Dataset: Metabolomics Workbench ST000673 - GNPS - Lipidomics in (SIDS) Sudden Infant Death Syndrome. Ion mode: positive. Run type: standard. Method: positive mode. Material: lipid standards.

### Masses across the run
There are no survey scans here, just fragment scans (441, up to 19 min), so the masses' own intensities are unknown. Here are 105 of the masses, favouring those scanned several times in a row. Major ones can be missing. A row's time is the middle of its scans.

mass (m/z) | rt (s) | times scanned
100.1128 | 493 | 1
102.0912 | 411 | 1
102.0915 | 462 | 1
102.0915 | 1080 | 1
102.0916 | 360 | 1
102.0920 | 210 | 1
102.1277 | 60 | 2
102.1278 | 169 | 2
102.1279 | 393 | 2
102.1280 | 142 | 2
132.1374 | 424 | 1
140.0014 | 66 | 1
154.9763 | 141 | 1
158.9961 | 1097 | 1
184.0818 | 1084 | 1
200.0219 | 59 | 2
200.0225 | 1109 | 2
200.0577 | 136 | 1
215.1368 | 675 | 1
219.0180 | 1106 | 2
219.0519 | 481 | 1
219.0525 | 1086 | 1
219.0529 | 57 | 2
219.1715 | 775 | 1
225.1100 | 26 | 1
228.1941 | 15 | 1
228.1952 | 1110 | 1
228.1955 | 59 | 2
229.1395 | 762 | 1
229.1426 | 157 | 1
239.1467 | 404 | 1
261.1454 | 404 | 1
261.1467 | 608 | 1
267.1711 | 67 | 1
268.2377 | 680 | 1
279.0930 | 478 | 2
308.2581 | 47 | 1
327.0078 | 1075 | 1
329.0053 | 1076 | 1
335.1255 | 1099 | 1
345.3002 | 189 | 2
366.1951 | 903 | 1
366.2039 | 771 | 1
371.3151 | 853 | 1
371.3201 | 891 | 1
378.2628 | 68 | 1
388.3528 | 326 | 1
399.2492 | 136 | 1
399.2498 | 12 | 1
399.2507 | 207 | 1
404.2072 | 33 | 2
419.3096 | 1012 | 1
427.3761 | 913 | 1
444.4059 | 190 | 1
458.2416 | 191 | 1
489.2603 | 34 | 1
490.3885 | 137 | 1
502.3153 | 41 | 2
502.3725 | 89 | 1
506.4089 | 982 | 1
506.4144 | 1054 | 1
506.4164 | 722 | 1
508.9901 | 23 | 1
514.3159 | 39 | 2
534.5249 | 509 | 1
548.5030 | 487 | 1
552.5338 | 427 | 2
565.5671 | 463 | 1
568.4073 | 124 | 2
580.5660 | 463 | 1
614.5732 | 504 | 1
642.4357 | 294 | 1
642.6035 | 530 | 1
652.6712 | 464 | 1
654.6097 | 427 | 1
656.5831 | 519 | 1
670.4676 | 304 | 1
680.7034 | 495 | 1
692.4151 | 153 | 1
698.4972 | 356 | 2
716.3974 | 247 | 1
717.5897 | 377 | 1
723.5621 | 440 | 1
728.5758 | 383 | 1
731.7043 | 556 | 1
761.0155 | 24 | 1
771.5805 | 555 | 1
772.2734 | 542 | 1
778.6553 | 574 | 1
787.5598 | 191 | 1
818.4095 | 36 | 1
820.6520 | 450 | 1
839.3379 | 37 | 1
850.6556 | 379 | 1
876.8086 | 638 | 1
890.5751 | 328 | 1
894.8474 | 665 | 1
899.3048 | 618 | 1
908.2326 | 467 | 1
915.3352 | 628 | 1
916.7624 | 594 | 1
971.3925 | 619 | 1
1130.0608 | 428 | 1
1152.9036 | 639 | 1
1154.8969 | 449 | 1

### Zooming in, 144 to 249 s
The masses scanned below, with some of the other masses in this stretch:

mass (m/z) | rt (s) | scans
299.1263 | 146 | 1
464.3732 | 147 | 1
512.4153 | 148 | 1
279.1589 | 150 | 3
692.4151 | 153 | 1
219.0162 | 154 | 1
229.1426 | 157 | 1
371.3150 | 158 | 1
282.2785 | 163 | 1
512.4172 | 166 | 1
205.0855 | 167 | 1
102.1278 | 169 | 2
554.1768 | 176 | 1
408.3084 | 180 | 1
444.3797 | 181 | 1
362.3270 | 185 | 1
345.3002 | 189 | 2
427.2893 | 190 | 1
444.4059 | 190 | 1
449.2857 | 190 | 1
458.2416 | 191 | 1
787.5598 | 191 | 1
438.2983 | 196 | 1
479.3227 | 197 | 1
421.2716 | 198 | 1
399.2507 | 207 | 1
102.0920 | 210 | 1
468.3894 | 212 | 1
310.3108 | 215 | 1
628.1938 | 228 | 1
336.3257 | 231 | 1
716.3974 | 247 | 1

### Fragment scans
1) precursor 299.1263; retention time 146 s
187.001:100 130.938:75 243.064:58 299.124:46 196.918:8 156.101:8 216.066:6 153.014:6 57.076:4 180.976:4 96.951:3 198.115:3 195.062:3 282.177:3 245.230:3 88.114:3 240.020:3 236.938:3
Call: C12H28O2PS2+; most likely C12H27O2PS2 as [M+H]+. No structure assigned. This scan alone may not settle the call.
Peak assignments:
m/z 299.124 C12H28O2PS2+ (precursor)
m/z 243.064 C8H20O2PS2+ loss of C4H8
m/z 187.001 C4H12O2PS2+ loss of C8H16
m/z 130.938 H4O2PS2+ loss of C12H24

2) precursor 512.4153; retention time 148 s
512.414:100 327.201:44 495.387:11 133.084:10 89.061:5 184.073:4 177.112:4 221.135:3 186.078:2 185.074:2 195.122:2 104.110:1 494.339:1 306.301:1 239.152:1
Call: C26H58NO8+; most likely C26H54O8 as [M+NH4]+. No structure assigned. This scan alone may not settle the call.
Peak assignments:
m/z 512.414 C26H58NO8+ (precursor)
m/z 495.387 C26H55O8+ loss of NH3
m/z 327.201 C14H31O8+ loss of C12H27N
m/z 177.112 C8H17O4+
Ranked candidates for C26H54O8 [M+NH4]+:
Dodecylheptaglycol, CCCCCCCCCCCCOCCOCCOCCOCCOCCOCCOCCO, p=0.34
not listed, p=0.66

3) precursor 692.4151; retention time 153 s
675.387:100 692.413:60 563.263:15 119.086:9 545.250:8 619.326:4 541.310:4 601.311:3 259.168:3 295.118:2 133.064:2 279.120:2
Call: Neutral losses: NH3 to 675.387. By mass alone: 119.086 C9H11+. No formula scored well. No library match.

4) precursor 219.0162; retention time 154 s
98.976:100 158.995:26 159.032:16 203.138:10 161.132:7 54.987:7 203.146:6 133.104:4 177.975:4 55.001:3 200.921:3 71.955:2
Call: Reads as calcium adduct ion (CaC4H9N3O5+).

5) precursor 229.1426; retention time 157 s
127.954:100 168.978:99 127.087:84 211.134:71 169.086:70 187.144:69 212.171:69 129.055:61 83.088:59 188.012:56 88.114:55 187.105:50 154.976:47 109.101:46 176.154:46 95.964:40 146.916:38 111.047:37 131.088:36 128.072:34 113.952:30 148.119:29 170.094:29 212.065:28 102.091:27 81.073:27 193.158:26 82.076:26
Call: By mass alone: 169.086 C9H13O3+, 129.055 C6H9O3+, 109.101 C8H13+. No formula scored well. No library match.

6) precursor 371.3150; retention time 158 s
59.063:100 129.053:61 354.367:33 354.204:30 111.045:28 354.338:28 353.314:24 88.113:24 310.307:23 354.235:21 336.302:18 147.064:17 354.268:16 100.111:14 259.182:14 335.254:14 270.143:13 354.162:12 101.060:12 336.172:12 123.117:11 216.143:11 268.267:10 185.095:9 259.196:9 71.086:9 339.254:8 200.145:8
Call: Tentative composition C22H43O4+. This spectrum alone may not be enough to confirm it.

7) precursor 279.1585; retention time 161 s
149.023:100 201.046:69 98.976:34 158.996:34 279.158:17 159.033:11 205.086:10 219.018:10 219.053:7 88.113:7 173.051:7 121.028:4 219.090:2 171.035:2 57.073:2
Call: Reads as calcium adduct ion (CaC10H27N2O4+).

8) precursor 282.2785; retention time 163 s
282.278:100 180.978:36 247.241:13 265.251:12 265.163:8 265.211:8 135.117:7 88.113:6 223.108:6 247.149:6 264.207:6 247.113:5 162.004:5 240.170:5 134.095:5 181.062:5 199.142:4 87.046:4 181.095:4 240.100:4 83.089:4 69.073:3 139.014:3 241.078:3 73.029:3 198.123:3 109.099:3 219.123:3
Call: Tentative composition C18H36NO+.

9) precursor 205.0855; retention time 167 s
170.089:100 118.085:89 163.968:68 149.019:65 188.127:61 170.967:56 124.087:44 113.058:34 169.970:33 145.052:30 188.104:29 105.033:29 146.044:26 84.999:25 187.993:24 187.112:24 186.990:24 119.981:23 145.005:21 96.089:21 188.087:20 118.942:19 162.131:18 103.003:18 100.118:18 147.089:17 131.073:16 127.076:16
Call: By mass alone: 127.076 C7H11O2+, 124.087 C6H10N3+. No formula scored well. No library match.

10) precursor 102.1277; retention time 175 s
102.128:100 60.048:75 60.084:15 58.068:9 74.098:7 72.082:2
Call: Tentative composition C6H16N+.

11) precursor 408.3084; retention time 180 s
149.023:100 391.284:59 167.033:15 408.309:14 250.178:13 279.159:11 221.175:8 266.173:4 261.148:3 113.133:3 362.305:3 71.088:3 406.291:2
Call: C24H42NO4+; most likely C24H38O4 as [M+NH4]+. No structure assigned.
Peak assignments:
m/z 408.309 C24H42NO4+ (precursor)
m/z 391.284 C24H39O4+ loss of NH3
m/z 279.159 C16H23O4+ loss of C8H19N
m/z 221.175 C11H25O4+ loss of C13H17N
m/z 167.033 C8H7O4+
m/z 149.023 C8H5O3+

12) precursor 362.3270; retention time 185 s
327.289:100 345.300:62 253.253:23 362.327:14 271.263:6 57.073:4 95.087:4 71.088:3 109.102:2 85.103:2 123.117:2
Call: Likely the lipid MG 17:0 (C20H40O4, [M+NH4]+).
Peak assignments:
m/z 362.327 C20H44NO4+ (precursor)
m/z 345.300 C20H41O4+ loss of NH3
m/z 327.289 C20H39O3+ loss of H2O + NH3
m/z 271.263 C17H35O2+ loss of C3H9NO2
m/z 253.253 C17H33O+

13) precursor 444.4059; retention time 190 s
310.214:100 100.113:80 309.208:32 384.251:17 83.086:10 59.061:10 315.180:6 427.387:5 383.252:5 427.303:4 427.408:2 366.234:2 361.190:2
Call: Tentative composition C26H54NO4+. This spectrum alone may not be enough to confirm it.

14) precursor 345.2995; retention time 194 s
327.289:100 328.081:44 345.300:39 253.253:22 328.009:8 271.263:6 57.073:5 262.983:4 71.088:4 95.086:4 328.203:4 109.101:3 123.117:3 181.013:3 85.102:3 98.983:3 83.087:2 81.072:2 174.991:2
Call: Comes out with scan 12, and the two masses fit one molecule, C20H40O4, as [M+NH4]+ there and [M+H]+ here. That would make the ion C20H41O4+.
Peak assignments:
m/z 345.300 C20H41O4+ (precursor)
m/z 327.289 C20H39O3+ loss of H2O
m/z 271.263 C17H35O2+ loss of C3H6O2
m/z 253.253 C17H33O+ loss of C3H8O3

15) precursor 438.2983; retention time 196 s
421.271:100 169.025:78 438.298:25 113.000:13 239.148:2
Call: Neutral losses: NH3 to 421.271. Tentative formulas, best first: C21H45NO6P+, score 0.85; C26H41NNaO3+, score 0.09. Under C21H45NO6P+: assigned ions: 421.271 C21H42O6P+, 169.025 C4H10O5P+, 113.000 CH6O4P+. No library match.

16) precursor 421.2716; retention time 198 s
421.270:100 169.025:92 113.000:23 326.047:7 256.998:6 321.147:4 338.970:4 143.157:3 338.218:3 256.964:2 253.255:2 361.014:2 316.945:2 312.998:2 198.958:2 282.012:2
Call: Tentative formulas, best first: C21H42O6P+, score 0.22. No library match.

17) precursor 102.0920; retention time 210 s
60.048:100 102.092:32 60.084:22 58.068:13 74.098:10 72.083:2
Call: Tentative composition C5H12NO+.

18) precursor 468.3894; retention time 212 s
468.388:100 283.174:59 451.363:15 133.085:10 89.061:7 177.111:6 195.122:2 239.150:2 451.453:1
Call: [M+NH4]+ of C24H50O7; a weak lead is Hexaethylene glycol monododecyl ether, CCCCCCCCCCCCOCCOCCOCCOCCOCCOCCO or something close to it. Likely class: Organooxygen compounds.
Peak assignments:
m/z 468.388 C24H54NO7+ (precursor)
m/z 451.363 C24H51O7+ loss of NH3
m/z 283.174 C12H27O7+ loss of C12H27N
Ranked candidates for C24H50O7 [M+NH4]+:
Hexaethylene glycol monododecyl ether, CCCCCCCCCCCCOCCOCCOCCOCCOCCOCCO, p=0.27
CCCCCCCCCCC(C)OCCOCCOCCOCCOCCOCCO (in silico), p=0.04
CCCCCCCC(CCCC)OCCOCCOCCOCCOCCOCCO, p=0.03
not listed, p=0.66

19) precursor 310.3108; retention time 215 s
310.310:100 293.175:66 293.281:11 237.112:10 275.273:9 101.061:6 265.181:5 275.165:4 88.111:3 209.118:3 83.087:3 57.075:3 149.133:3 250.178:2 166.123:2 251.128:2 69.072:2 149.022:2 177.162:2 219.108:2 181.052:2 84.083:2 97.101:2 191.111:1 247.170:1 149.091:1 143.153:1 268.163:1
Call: Tentative composition C20H40NO+. This scan alone may not settle the call.

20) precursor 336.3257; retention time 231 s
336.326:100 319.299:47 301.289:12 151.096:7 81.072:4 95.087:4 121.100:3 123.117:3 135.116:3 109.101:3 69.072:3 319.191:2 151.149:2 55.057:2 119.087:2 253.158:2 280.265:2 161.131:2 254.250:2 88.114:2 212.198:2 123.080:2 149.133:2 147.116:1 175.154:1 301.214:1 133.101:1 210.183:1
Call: Tentative composition C22H42NO+.
Peak assignments:
m/z 336.326 C22H42NO+ (precursor)
m/z 319.299 C22H39O+ loss of NH3
m/z 301.289 C22H37+ loss of H2O + NH3
m/z 151.149 C11H19+ loss of C11H23NO
m/z 135.116 C10H15+
m/z 123.117 C9H15+
m/z 121.100 C9H13+
m/z 109.101 C8H13+

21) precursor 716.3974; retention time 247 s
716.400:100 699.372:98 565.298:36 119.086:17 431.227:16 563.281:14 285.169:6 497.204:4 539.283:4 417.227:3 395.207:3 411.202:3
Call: By mass alone: 119.086 C9H11+. No formula scored well. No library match.

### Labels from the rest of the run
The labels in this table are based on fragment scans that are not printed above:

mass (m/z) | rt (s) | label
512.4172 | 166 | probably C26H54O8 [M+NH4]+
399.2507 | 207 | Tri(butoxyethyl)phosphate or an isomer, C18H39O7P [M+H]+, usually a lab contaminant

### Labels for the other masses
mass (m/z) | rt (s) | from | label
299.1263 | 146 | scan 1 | probably C12H27O2PS2 [M+H]+
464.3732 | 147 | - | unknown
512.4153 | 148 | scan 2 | probably C26H54O8 [M+NH4]+
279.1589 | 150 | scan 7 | probably a calcium adduct ion
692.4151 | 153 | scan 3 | unknown
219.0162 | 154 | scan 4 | probably a calcium adduct ion
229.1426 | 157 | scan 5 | unknown
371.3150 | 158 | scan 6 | tentatively C22H43O4+
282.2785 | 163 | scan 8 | tentatively C18H36NO+
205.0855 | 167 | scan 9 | unknown
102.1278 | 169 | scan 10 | tentatively C6H16N+
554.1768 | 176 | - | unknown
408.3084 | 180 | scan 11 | probably C24H38O4 [M+NH4]+
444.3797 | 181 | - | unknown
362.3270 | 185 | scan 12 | likely MG 17:0, C20H40O4 [M+NH4]+
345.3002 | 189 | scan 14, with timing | probably [M+H]+ of the molecule that gives 362.3270 (likely MG 17:0)
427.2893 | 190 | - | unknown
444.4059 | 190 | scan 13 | tentatively C26H54NO4+
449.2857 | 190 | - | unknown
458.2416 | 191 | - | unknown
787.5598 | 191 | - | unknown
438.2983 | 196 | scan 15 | unknown
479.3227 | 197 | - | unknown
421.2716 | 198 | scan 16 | unknown
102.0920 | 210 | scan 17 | tentatively C5H12NO+
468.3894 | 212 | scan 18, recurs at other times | tentatively Hexaethylene glycol monododecyl ether or an isomer, C24H50O7 [M+NH4]+, usually a lab contaminant (perhaps background, or a peak's tail)
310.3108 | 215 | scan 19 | tentatively C20H40NO+
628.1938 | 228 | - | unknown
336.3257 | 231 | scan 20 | tentatively C22H42NO+
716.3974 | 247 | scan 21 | unknown

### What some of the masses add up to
- At 185 s, 2 masses probably come from one molecule, likely MG 17:0 (C20H40O4): 362.3270 [M+NH4]+ and 345.3002 [M+H]+.